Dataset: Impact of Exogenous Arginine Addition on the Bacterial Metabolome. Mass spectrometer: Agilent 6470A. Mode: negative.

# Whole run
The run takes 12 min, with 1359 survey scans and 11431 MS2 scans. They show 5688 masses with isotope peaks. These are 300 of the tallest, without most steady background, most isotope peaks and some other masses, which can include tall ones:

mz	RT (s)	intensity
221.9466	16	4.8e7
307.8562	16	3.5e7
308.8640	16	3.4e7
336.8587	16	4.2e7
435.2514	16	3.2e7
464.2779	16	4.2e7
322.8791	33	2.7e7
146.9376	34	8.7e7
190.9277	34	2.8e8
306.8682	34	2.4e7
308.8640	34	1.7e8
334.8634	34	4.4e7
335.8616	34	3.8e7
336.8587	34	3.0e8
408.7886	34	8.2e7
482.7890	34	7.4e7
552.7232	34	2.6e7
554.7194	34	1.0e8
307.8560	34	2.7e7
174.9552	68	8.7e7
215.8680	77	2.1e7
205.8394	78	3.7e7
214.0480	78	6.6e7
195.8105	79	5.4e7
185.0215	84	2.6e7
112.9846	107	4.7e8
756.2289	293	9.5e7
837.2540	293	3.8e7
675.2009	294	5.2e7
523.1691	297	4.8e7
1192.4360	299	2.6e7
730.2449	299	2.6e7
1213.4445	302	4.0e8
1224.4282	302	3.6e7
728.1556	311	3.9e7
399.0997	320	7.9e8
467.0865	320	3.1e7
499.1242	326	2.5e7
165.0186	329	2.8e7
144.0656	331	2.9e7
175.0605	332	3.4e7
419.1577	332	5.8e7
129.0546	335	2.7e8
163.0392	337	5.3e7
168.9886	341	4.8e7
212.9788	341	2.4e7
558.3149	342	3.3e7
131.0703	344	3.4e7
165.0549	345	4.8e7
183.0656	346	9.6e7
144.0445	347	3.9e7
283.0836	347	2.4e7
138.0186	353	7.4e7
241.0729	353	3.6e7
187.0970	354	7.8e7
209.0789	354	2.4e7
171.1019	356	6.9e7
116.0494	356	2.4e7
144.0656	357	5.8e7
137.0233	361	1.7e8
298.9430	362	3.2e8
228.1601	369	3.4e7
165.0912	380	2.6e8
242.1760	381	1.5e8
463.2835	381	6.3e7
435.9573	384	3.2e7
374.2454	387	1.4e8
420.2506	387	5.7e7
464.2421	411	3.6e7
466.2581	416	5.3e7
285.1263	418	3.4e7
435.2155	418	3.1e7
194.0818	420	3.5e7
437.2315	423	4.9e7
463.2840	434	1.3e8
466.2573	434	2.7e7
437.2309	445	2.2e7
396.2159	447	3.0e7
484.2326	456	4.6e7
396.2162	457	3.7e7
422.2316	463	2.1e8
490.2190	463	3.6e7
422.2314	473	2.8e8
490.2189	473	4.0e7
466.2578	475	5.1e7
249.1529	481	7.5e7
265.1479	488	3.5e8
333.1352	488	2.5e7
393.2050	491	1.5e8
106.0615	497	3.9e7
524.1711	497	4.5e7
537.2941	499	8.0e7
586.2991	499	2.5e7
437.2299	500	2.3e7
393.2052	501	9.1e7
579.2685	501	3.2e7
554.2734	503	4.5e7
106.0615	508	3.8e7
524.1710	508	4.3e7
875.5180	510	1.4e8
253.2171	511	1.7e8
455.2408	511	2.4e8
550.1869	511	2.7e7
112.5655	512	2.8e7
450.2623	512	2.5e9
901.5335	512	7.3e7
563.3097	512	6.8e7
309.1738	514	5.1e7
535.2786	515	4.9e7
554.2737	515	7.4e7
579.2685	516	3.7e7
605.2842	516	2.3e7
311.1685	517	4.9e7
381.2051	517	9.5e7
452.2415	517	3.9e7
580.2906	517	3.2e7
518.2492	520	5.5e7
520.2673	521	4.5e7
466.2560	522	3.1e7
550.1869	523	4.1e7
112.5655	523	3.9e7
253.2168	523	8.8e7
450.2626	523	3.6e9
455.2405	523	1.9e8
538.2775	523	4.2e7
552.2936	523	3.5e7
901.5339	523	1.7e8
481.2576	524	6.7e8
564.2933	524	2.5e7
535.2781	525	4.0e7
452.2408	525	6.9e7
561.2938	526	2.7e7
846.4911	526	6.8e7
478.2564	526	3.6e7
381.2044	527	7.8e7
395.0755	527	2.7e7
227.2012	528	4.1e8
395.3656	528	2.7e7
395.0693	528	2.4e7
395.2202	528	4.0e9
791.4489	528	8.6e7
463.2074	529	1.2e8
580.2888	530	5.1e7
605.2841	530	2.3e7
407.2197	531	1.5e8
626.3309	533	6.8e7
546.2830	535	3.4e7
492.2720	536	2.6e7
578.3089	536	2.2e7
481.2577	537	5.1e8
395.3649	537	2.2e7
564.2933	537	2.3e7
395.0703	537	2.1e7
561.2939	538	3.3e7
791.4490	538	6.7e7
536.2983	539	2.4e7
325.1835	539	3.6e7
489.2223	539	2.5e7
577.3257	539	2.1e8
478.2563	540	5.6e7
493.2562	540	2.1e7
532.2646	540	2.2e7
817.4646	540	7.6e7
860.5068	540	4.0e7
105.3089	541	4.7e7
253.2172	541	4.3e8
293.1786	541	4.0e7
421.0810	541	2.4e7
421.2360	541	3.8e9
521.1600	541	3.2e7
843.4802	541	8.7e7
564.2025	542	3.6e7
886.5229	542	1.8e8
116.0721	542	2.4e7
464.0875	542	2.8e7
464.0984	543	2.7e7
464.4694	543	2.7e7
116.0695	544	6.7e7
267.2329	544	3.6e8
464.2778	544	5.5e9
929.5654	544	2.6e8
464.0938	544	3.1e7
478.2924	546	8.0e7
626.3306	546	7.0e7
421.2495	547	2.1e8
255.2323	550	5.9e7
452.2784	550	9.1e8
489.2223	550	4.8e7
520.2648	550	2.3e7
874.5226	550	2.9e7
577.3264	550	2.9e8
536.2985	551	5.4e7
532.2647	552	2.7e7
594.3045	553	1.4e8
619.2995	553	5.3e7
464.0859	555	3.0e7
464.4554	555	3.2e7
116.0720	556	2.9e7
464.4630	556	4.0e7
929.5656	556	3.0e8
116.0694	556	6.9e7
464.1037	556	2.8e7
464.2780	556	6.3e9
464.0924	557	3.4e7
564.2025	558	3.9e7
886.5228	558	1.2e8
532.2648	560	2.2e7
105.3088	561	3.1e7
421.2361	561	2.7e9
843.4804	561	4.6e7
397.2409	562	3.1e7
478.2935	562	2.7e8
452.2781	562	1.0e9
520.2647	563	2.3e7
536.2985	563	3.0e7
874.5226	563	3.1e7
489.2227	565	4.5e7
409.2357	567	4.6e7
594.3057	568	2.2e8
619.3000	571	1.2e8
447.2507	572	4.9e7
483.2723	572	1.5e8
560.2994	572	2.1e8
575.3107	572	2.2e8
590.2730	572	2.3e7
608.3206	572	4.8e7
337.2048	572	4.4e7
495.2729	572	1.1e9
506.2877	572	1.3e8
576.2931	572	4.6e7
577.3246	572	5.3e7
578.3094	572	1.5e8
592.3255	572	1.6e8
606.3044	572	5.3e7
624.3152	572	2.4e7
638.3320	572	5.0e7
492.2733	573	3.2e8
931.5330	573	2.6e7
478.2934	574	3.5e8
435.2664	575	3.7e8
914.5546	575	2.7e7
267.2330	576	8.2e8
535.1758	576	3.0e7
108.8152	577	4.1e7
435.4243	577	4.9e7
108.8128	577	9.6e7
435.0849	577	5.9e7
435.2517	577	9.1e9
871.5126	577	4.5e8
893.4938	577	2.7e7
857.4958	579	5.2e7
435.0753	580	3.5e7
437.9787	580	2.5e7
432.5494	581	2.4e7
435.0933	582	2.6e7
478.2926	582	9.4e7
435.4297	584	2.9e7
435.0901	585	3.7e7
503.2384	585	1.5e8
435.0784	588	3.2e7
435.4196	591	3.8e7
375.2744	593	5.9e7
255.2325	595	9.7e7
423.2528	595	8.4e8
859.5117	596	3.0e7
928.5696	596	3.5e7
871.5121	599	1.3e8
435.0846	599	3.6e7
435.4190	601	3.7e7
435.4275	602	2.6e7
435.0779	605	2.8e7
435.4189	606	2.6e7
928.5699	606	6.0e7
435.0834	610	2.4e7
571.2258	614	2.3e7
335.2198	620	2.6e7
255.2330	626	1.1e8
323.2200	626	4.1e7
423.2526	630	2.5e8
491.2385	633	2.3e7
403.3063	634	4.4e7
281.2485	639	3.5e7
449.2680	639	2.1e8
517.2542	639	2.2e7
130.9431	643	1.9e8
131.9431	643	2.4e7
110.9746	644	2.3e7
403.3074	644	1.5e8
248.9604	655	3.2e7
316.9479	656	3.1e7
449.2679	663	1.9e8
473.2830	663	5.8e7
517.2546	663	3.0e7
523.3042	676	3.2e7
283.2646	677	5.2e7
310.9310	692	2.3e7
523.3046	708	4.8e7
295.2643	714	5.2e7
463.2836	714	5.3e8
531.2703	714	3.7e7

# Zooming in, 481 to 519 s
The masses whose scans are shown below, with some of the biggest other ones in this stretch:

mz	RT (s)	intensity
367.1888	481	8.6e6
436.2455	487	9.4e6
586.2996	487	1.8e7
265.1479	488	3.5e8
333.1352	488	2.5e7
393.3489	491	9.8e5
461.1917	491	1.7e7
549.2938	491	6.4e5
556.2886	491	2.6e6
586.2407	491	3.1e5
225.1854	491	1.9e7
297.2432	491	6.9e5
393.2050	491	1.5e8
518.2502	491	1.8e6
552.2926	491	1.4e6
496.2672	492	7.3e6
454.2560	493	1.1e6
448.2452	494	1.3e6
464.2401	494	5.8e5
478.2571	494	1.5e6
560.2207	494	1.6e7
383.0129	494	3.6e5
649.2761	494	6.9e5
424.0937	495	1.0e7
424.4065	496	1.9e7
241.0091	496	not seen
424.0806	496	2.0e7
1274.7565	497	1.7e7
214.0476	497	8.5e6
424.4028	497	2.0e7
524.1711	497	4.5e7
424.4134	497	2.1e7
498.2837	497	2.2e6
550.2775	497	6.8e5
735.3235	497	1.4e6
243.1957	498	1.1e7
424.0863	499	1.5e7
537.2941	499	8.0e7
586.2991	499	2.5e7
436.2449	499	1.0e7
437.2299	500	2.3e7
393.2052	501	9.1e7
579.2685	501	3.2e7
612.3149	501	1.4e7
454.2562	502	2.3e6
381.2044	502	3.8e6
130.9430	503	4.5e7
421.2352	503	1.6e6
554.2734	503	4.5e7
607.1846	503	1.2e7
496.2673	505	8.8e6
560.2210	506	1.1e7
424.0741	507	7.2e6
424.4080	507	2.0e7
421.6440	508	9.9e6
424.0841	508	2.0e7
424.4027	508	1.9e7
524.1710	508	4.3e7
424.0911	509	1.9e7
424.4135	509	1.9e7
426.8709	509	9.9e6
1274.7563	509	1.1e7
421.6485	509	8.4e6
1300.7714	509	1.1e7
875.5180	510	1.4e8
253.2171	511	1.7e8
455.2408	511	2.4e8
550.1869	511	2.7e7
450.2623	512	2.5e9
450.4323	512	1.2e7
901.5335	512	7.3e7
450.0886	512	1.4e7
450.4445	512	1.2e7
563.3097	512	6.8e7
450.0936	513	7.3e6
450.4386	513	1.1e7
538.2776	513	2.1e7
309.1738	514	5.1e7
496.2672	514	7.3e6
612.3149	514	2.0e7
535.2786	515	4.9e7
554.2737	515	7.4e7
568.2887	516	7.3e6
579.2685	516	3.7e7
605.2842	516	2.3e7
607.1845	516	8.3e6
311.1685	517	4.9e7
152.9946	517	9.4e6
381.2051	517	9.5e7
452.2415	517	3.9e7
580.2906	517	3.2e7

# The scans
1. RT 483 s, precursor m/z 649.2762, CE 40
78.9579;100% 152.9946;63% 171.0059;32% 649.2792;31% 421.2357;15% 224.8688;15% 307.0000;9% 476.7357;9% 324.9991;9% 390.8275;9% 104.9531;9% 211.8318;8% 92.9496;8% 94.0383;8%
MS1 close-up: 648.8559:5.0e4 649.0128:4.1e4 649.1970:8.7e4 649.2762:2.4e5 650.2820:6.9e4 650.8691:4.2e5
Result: Candidate ion formulas, none certain: C27H47N4O10P2-, score 0.48.

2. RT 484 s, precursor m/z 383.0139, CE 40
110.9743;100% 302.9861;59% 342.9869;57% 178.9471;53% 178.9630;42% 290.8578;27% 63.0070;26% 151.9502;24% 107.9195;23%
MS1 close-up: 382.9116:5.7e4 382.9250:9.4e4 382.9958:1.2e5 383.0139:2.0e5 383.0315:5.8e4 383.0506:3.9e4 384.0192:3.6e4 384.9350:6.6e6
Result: Reads as inorganic or metal-containing ion. This scan alone may not settle the call. Confidence 0.78. The spectrum may be mixed.

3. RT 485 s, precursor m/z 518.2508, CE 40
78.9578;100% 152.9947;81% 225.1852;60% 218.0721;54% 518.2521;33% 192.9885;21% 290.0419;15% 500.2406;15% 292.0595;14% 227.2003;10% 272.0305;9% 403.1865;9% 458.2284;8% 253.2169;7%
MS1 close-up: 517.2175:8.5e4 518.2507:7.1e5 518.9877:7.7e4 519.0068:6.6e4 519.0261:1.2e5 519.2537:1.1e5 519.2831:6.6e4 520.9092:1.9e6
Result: A weak lead: LPS 16:0, C22H44NO9P, [M+Na-2H]-. Another ion of the same compound would help confirm this. Confidence 0.66.
Peaks:
- 78.9578 = O3P-
- 225.1852 = C14H25O2-
- 227.2003 = C14H27O2-
- 253.2169 = C16H29O2-
- 518.2521 = precursor

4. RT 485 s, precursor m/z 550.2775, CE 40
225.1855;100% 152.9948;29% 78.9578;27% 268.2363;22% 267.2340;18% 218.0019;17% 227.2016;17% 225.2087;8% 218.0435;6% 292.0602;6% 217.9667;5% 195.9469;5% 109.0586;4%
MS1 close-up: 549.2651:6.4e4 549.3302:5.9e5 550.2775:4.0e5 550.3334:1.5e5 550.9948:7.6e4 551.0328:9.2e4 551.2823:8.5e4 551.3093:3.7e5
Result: Best ion formula, uncertain: C25H45NO10P-. Confidence 0.71. Class: Glycerophospholipids.
Peaks:
- 78.9578 = O3P-
- 152.9948 = C3H6O5P-
- 225.1855 = C14H25O2-
- 227.2016 = C14H27O2-

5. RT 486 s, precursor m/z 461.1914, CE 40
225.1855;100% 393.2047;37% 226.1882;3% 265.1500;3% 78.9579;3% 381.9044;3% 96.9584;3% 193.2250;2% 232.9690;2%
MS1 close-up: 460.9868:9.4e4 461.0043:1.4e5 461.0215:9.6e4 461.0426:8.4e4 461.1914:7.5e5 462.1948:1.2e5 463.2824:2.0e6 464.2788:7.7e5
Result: Ion C19H35NaO9P-, likely [M-H+HCOONa]- of C18H35O7P; structure open. Another ion of the same compound would help confirm this. Confidence 0.76.
Peaks:
- 225.1855 = C14H25O2-
- 393.2047 = C18H34O7P- (loss of CHNaO2)

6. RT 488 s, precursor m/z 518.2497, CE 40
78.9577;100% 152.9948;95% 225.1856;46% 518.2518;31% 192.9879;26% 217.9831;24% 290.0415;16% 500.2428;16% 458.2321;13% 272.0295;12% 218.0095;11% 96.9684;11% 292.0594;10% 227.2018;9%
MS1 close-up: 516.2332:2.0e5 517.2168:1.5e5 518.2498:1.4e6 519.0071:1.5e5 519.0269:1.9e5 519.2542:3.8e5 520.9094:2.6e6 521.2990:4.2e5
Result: A weak lead: LPS 16:0, C22H44NO9P, [M+Na-2H]-. Another ion of the same compound would help confirm this. Confidence 0.66.
Peaks:
- 78.9577 = O3P-
- 96.9684 = H2O4P-
- 192.9879 = C3H7NaO6P-
- 217.9831 = C4H6NNaO6P-
- 225.1856 = C14H25O2-
- 518.2518 = precursor

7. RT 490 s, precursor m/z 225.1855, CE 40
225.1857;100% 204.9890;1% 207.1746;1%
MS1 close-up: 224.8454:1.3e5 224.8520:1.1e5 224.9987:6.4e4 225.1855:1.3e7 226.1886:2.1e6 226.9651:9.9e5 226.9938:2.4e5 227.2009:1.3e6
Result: Best ion formula, uncertain: C14H25O2-.

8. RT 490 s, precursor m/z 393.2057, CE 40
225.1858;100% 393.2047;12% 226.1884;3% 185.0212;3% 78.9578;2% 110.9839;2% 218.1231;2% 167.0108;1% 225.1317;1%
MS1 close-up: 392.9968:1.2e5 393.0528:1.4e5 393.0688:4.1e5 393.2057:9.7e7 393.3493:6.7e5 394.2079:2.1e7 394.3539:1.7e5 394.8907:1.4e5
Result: Elutes with scan 5, and together they fit one molecule, C18H35O7P, as [M-H+HCOONa]- there and [M-H]- here. The ion is then C18H34O7P-.
Chance of each structure for C18H35O7P [M-H]-:
- CCCCC=CCCCCCCCC(=O)OCC(O)COP(=O)(O)OC (in silico), p=11%
- CCCCC=CCCCCCCCC(=O)OC(CO)COP(=O)(O)OC (in silico), p=7%
- something else, p=82%
Peaks:
- 225.1858 = C14H25O2- (loss of C4H9O5P)
- 393.2047 = precursor

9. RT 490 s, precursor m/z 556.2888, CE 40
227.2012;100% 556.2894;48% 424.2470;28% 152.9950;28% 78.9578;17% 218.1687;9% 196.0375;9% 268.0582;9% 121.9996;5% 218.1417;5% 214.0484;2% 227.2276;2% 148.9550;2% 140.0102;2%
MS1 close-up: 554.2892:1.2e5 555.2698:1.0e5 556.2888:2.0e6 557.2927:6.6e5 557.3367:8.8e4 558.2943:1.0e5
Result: A weak lead: LPS 16:0, C22H44NO9P, [M+CH3COO]-. Another ion of the same compound would help confirm this. Confidence 0.65.
Peaks:
- 78.9578 = O3P-
- 121.9996 = C2H5NO3P-
- 152.9950 = C3H6O5P-
- 196.0375 = C5H11NO5P-
- 227.2012 = C14H27O2-
- 556.2894 = precursor

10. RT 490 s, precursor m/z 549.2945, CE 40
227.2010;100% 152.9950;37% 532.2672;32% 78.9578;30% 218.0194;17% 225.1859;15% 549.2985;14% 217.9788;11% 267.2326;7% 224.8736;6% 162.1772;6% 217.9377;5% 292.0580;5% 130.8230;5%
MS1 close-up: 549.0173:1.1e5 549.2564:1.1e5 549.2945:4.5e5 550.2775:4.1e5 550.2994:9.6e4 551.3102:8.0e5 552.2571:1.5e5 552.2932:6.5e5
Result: Mass differences fit NH3 to 532.2672, C12H20O10 to 225.1859. Candidate ion formulas, none certain: C24H47N4O6P2-, score 0.35.

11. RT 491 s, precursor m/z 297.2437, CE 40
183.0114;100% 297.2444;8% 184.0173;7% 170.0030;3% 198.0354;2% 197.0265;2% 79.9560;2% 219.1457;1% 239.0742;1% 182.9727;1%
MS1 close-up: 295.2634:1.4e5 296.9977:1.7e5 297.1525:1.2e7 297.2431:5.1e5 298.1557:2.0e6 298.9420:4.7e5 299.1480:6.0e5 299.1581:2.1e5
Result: Ion C18H33O3-, likely [M-H]- of C18H34O3; structure open. The spectrum may be mixed.

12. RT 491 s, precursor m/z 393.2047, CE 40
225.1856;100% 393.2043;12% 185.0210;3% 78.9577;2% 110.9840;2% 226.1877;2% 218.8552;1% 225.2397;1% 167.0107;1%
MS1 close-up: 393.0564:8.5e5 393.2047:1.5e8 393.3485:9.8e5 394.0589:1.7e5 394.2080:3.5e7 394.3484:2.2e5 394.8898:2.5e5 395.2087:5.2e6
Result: Appears at about the same time as scan 5, and together they fit one molecule, C18H35O7P, as [M-H+HCOONa]- there and [M-H]- here. The ion is then C18H34O7P-.
Chance of each structure for C18H35O7P [M-H]-:
- CCCCC=CCCCCCCCC(=O)OCC(O)COP(=O)(O)OC (in silico), p=11%
- CCCCC=CCCCCCCCC(=O)OC(CO)COP(=O)(O)OC (in silico), p=7%
- something else, p=82%
Peaks:
- 225.1856 = C14H25O2- (loss of C4H9O5P)
- 393.2043 = precursor

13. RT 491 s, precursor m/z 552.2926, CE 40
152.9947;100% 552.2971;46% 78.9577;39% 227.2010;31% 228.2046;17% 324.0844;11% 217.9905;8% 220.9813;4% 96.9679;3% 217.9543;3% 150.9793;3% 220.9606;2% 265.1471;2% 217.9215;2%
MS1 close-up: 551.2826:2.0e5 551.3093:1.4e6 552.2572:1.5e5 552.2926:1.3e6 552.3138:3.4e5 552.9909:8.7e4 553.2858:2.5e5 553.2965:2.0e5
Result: Likely the lipid PS 19:0 (C25H48NO10P, [M-H]-). Confidence 0.78.
Peaks:
- 78.9577 = O3P-
- 152.9947 = C3H6O5P-
- 227.2010 = C14H27O2-
- 324.0844 = C11H19NO8P-
- 552.2971 = precursor

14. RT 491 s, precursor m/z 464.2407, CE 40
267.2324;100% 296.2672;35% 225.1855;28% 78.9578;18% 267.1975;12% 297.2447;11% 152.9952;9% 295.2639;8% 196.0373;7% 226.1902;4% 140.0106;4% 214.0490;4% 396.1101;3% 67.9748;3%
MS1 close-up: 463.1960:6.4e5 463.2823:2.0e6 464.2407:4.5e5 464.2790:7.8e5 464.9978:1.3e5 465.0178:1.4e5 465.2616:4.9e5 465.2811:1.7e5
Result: [M-H]- of C21H40NO8P; a weak lead is CCCCC=CCCCCCCCC(=O)OCC(O)COP(=O)(O)OCCNC(C)=O or something close to it. Confidence 0.51. Class: Glycerophospholipids. The spectrum may be mixed.
Chance of each structure for C21H40NO8P [M-H]-:
- CCCCC=CCCCCCCCC(=O)OCC(O)COP(=O)(O)OCCNC(C)=O, p=21%
- CCCCC=CCCCCCCCC(=O)NCCOP(=O)(O)OCC(O)COC(C)=O, p=3%
- something else, p=76%
Peaks:
- 78.9578 = O3P-
- 140.0106 = C2H7NO4P-
- 152.9952 = C3H6O5P-
- 196.0373 = C5H11NO5P-
- 214.0490 = C12H8NO3-
- 225.1855 = C14H25O2-
- 267.1975 = C19H25N-•
- 267.2324 = C17H31O2- (loss of C4H8NO6P)
- 295.2639 = C19H35O2- (loss of C2H4NO6P)

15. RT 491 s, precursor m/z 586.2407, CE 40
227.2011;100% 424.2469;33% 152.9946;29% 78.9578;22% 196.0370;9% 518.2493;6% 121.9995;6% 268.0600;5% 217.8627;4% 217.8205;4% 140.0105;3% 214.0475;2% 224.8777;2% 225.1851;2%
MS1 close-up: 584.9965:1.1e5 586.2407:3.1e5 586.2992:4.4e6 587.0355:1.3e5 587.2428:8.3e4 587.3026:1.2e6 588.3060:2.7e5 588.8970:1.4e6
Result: Candidate ion formulas, none certain: C27H41NO11P-, score 0.47. The spectrum may be mixed.

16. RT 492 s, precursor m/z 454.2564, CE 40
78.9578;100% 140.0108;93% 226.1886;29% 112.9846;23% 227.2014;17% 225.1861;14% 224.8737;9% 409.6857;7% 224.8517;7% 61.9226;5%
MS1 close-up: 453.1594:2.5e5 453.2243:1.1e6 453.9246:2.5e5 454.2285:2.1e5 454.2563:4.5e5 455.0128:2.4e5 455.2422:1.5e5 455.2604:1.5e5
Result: Best ion formula, uncertain: C20H41NO8P-. Another ion of the same compound would help confirm this. Confidence 0.65. The spectrum may be mixed.
Peaks:
- 78.9578 = O3P-
- 140.0108 = C2H7NO4P-
- 227.2014 = C14H27O2-

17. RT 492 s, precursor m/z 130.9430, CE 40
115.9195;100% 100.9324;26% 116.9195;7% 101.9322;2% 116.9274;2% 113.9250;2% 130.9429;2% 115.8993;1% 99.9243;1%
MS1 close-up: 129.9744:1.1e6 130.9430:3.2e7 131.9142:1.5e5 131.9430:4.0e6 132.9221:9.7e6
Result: Reads as inorganic or metal-containing ion. Confidence 0.80.

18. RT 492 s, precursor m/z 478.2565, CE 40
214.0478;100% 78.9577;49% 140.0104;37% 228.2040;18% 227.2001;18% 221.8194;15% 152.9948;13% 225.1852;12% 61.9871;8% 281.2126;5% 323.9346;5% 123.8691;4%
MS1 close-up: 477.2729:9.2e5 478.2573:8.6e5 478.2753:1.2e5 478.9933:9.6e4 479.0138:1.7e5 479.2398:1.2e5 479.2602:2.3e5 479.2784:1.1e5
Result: Best ion formula, uncertain: C22H41NO8P-. Another ion of the same compound would help confirm this. Confidence 0.89.
Peaks:
- 78.9577 = O3P-
- 140.0104 = C2H7NO4P-
- 152.9948 = C3H6O5P-
- 214.0478 = C5H13NO6P-
- 225.1852 = C14H25O2-
- 227.2001 = C14H27O2-

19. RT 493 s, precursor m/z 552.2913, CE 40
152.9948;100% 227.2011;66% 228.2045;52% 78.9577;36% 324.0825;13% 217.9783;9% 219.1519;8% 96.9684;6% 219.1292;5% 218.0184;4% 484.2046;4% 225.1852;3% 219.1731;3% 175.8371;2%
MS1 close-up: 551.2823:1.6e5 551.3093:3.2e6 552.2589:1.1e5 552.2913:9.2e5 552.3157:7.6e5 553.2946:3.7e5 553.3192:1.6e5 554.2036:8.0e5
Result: Likely the lipid PS 19:0 (C25H48NO10P, [M-H]-). Confidence 0.77.
Peaks:
- 78.9577 = O3P-
- 96.9684 = H2O4P-
- 152.9948 = C3H6O5P-
- 227.2011 = C14H27O2-
- 324.0825 = C11H19NO8P-

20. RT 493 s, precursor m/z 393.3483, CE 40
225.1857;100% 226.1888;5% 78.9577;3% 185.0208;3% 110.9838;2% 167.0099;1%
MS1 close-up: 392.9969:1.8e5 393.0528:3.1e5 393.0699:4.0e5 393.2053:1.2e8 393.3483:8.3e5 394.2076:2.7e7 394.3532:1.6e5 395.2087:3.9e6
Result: Candidate ion formulas, none certain: C24H45N2O2-, score 0.41. The spectrum may be mixed.

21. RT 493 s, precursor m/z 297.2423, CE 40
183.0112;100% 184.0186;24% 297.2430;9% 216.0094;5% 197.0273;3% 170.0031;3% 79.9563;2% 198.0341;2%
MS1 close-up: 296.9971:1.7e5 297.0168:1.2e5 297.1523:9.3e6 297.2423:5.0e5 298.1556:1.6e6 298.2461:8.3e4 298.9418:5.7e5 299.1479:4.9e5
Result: Ion C18H33O3-, likely [M-H]- of C18H34O3; structure open. The spectrum may be mixed.

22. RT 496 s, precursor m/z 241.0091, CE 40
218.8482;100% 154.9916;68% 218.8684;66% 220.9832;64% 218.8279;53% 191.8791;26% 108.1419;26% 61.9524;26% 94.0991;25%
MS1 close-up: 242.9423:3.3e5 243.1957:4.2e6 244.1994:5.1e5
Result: Reads as inorganic or metal-containing ion. Confidence 0.65.

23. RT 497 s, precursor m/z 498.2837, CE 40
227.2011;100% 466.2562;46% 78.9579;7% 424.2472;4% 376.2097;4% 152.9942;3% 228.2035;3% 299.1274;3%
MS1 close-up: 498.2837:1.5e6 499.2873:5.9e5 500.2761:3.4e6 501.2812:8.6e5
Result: Best ion formula, uncertain: C22H45NO9P-. Another ion of the same compound would help confirm this. Confidence 0.78.
Peaks:
- 78.9579 = O3P-
- 227.2011 = C14H27O2-
- 466.2562 = C21H41NO8P- (loss of CH4O)

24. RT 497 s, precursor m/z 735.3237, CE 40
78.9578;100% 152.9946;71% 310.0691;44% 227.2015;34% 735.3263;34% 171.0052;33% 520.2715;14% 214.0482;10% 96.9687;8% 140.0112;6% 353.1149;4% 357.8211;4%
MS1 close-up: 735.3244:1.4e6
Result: Candidate ion formulas, none certain: C30H56O18P-, score 0.10.

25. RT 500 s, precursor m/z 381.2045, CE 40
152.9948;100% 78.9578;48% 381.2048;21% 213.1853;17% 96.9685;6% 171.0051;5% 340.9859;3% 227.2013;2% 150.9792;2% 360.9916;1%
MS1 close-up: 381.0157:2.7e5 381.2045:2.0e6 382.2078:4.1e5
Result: [M-H]- of LPA 14:0, C17H35O7P. Confidence 0.93.
Peaks:
- 78.9578 = O3P-
- 96.9685 = H2O4P-
- 152.9948 = C3H6O5P-
- 171.0051 = C3H8O6P-
- 213.1853 = C13H25O2- (loss of C4H9O5P)
- 381.2048 = precursor

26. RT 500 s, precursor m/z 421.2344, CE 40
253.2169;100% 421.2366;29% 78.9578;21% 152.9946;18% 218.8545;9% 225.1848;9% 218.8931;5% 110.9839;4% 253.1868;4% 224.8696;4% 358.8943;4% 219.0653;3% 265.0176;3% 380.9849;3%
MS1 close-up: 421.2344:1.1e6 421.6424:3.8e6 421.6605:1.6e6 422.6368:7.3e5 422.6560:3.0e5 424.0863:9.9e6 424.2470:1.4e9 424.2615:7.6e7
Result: Ion C20H38O7P-, likely [M-H]- of C20H39O7P; structure open. Confidence 0.93.
Chance of each structure for C20H39O7P [M-H]-:
- CCCCCCC=CCCCCCCCC(=O)OCC(O)COP(=O)(O)OC (in silico), p=17%
- CCCCCCC=CCCCCCCCC(=O)OC(CO)COP(=O)(O)OC (in silico), p=4%
- something else, p=79%
Peaks:
- 78.9578 = O3P-
- 110.9839 = CH4O4P-
- 152.9946 = C3H6O5P-
- 225.1848 = C14H25O2- (loss of C6H13O5P)
- 253.2169 = C16H29O2- (loss of C4H9O5P)
- 421.2366 = precursor

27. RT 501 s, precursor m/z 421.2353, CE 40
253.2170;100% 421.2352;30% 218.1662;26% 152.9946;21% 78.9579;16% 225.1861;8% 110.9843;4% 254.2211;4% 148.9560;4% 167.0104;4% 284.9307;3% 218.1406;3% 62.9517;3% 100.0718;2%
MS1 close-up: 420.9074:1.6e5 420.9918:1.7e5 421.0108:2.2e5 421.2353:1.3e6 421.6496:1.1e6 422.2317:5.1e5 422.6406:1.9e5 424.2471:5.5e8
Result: Ion C20H38O7P-, likely [M-H]- of C20H39O7P; structure open. Confidence 0.94. Class: Glycerophospholipids.
Chance of each structure for C20H39O7P [M-H]-:
- CCCCCCC=CCCCCCCCC(=O)OCC(O)COP(=O)(O)OC (in silico), p=17%
- CCCCCCC=CCCCCCCCC(=O)OC(CO)COP(=O)(O)OC (in silico), p=4%
- something else, p=79%
Peaks:
- 78.9579 = O3P-
- 110.9843 = CH4O4P-
- 152.9946 = C3H6O5P-
- 218.1662 = C15H22O-•
- 253.2170 = C16H29O2- (loss of C4H9O5P)
- 421.2352 = precursor

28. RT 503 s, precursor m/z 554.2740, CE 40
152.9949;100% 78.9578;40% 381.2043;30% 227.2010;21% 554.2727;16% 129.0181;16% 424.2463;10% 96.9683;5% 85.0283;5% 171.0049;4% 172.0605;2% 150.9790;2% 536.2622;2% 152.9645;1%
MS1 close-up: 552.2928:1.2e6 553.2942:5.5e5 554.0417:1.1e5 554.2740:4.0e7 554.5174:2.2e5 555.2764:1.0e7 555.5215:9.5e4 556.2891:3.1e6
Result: Ion C24H45NO11P-, likely [M-H]- of C24H46NO11P; structure open. Confidence 0.99. Class: Glycerophospholipids.
Peaks:
- 78.9578 = O3P-
- 85.0283 = C4H5O2-
- 96.9683 = H2O4P-
- 129.0181 = C5H5O4-
- 152.9949 = C3H6O5P-
- 227.2010 = C14H27O2-
- 381.2043 = C17H34O7P- (loss of C7H11NO4)
- 424.2463 = C19H39NO7P- (loss of C5H6O4)
- 554.2727 = precursor

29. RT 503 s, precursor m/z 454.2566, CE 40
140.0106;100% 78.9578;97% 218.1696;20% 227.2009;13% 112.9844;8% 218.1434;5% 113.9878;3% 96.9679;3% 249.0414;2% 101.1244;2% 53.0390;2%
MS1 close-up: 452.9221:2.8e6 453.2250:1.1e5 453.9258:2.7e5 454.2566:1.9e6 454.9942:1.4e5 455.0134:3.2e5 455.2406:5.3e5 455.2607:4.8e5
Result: Best ion formula, uncertain: C20H41NO8P-. Another ion of the same compound would help confirm this. Confidence 0.75.
Peaks:
- 78.9578 = O3P-
- 140.0106 = C2H7NO4P-
- 227.2009 = C14H27O2-

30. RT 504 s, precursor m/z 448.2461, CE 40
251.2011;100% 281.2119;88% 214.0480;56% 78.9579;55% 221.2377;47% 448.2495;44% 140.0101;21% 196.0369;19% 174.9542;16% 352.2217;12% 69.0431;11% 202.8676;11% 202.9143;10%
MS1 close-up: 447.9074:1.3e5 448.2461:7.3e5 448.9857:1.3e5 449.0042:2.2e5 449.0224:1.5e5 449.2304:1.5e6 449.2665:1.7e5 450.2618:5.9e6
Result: lysophosphatidylethanolamine; LPE 16:2; C21H40NO7P; [M-H]-.
Peaks:
- 78.9579 = O3P-
- 140.0101 = C2H7NO4P-
- 196.0369 = C5H11NO5P-
- 214.0480 = C5H13NO6P-
- 251.2011 = C16H27O2- (loss of C5H12NO5P)
- 281.2119 = C17H29O3- (loss of C4H10NO4P)
- 352.2217 = C16H35NO5P- (loss of C5H4O2)

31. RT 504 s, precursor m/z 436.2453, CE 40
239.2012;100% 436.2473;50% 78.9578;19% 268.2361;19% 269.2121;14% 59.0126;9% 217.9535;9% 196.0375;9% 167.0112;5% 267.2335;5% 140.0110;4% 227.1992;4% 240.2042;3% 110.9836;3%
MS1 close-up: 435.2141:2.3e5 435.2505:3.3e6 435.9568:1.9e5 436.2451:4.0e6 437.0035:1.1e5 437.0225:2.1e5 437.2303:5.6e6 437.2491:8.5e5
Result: lysophosphatidylethanolamine; LPE 15:1; C20H40NO7P; [M-H]-. Double-bond position and branching are not determined.
Peaks:
- 59.0126 = C2H3O2-
- 78.9578 = O3P-
- 140.0110 = C2H7NO4P-
- 167.0112 = C4H8O5P-
- 196.0375 = C5H11NO5P-
- 239.2012 = C15H27O2- (loss of C5H12NO5P)
- 269.2121 = C16H29O3- (loss of C4H10NO4P)
- 436.2473 = precursor

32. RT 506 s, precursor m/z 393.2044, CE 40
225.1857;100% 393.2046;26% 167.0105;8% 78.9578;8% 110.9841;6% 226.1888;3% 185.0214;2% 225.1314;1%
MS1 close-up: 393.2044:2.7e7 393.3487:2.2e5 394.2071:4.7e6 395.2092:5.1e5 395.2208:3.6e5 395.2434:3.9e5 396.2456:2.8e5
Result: Best ion formula, uncertain: C18H34O7P-. Confidence 0.82. Class: Glycerophospholipids.
Peaks:
- 78.9578 = O3P-
- 110.9841 = CH4O4P-
- 167.0105 = C4H8O5P-
- 225.1857 = C14H25O2- (loss of C4H9O5P)
- 393.2046 = precursor

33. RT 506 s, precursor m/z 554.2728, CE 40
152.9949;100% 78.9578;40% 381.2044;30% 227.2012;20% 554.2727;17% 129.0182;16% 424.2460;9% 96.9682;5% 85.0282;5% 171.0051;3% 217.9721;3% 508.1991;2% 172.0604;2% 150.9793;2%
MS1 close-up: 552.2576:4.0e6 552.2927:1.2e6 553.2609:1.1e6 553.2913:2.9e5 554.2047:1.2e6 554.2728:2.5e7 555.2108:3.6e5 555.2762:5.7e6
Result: Ion C24H45NO11P-, likely [M-H]- of C24H46NO11P; structure open. Confidence 0.99. Class: Glycerophospholipids.
Peaks:
- 78.9578 = O3P-
- 85.0282 = C4H5O2-
- 96.9682 = H2O4P-
- 129.0182 = C5H5O4-
- 152.9949 = C3H6O5P-
- 227.2012 = C14H27O2-
- 381.2044 = C17H34O7P- (loss of C7H11NO4)
- 424.2460 = C19H39NO7P- (loss of C5H6O4)
- 554.2727 = precursor

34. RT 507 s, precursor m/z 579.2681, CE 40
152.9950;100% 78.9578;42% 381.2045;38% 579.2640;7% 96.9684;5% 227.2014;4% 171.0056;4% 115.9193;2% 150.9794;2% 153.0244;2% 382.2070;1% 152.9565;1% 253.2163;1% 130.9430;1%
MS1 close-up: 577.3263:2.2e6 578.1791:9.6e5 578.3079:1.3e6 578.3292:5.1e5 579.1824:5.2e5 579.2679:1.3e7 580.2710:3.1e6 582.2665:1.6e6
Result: Candidate ion formulas, none certain: C25H44N2O11P-, score 0.09.

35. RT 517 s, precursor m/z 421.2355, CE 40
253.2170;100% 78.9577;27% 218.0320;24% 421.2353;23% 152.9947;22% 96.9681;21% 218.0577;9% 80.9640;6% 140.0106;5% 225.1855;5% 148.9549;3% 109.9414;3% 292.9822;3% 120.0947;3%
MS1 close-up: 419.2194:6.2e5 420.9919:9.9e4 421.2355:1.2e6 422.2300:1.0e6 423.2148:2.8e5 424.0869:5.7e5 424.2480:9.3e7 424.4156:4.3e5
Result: A weak lead: LPA 17:1, C20H39O7P, [M-H]-. Confidence 0.53.
Peaks:
- 78.9577 = O3P-
- 96.9681 = H2O4P-
- 152.9947 = C3H6O5P-
- 225.1855 = C14H25O2- (loss of C6H13O5P)
- 253.2170 = C16H29O2- (loss of C4H9O5P)
- 421.2353 = precursor

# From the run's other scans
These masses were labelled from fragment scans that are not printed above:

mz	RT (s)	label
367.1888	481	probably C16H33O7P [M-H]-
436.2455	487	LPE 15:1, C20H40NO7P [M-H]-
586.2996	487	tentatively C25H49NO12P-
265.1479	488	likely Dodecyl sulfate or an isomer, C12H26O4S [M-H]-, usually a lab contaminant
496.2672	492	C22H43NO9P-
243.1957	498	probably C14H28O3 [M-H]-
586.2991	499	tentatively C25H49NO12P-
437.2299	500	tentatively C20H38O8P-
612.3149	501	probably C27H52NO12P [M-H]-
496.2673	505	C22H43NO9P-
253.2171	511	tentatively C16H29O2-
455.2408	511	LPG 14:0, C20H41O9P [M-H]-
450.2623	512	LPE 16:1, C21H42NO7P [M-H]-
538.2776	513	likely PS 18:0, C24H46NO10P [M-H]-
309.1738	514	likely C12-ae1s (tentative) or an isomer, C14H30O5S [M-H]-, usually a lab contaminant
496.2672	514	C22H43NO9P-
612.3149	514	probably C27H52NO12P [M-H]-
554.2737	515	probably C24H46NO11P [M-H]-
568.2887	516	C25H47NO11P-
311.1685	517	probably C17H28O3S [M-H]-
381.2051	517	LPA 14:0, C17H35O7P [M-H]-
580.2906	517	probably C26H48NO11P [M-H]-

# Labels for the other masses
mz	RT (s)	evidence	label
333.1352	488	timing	probably [M-H+HCOONa]- of the molecule that gives 265.1479 (likely Dodecyl sulfate or an isomer), usually a lab contaminant
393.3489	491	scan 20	unknown
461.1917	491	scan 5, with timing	probably [M-H+HCOONa]- of the molecule that gives 393.2050 (C18H35O7P)
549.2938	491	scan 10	unknown
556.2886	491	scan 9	tentatively LPS 16:0, C22H44NO9P [M+CH3COO]-
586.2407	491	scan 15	unknown
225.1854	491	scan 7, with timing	C14H25O2-, probably an in-source fragment of the molecule that gives 393.2050 (C18H35O7P)
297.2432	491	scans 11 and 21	probably C18H34O3 [M-H]- (the spectrum may be mixed)
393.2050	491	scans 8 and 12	probably C18H35O7P [M-H]-
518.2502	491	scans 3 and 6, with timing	probably [M+Na-2H]- of the molecule that gives 556.2886 (tentatively LPS 16:0)
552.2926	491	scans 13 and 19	likely PS 19:0, C25H48NO10P [M-H]-
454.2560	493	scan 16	tentatively C20H41NO8P- (the spectrum may be mixed)
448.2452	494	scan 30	LPE 16:2, C21H40NO7P [M-H]-
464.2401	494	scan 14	tentatively CCCCC=CCCCCCCCC(=O)OCC(O)COP(=O)(O)OCCNC(C)=O or an isomer, C21H40NO8P [M-H]- (the spectrum may be mixed)
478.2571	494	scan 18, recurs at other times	tentatively C22H41NO8P- (perhaps background, or a peak's tail)
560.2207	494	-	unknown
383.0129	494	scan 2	probably an inorganic or metal-containing ion
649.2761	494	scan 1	unknown
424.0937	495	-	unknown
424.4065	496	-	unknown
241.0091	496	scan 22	probably an inorganic or metal-containing ion (not in the survey scan, so doubtful)
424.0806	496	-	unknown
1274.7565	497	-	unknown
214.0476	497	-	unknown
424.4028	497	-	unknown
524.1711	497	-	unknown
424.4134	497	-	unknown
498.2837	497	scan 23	tentatively C22H45NO9P-
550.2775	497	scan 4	tentatively C25H45NO10P-
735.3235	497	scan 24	unknown
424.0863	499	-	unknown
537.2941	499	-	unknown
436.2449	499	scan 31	LPE 15:1, C20H40NO7P [M-H]-
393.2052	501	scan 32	tentatively C18H34O7P-
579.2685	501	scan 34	unknown
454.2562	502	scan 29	tentatively C20H41NO8P-
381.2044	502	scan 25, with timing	LPA 14:0, C17H35O7P [M-H]-, though it may just be an in-source fragment of the molecule that gives 554.2734 (C24H46NO11P)
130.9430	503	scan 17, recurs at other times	probably an inorganic or metal-containing ion (perhaps background, or a peak's tail)
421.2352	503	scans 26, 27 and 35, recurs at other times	tentatively LPA 17:1, C20H39O7P [M-H]- (perhaps background, or a peak's tail)
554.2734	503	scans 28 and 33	probably C24H46NO11P [M-H]-
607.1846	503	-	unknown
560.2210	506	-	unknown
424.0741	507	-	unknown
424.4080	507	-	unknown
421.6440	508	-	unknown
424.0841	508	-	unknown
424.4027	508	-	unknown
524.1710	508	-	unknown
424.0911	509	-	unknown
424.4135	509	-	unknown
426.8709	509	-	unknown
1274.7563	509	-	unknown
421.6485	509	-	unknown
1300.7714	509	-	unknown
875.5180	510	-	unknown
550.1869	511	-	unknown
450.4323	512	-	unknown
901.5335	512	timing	probably [2M-H]- of the molecule that gives 450.2623 (LPE 16:1)
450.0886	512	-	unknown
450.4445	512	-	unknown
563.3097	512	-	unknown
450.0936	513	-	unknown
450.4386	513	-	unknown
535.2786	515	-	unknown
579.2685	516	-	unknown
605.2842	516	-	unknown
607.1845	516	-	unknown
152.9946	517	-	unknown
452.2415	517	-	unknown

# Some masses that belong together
- At 488 s, 2 masses probably come from one molecule, likely Dodecyl sulfate or an isomer (C12H26O4S), usually a lab contaminant: 265.1479 [M-H]- and 333.1352 [M-H+HCOONa]-.
- At 491 s, 2 masses probably come from one molecule, tentatively LPS 16:0 (C22H44NO9P): 556.2886 [M+CH3COO]- and 518.2502 [M+Na-2H]-.
- At 491 s, 3 masses probably come from one molecule, C18H35O7P: 393.2050 [M-H]-, 461.1917 [M-H+HCOONa]- and 225.1854 fragment.
- At 512 s, 2 masses probably come from one molecule, LPE 16:1 (C21H42NO7P): 450.2623 [M-H]- and 901.5335 [2M-H]-.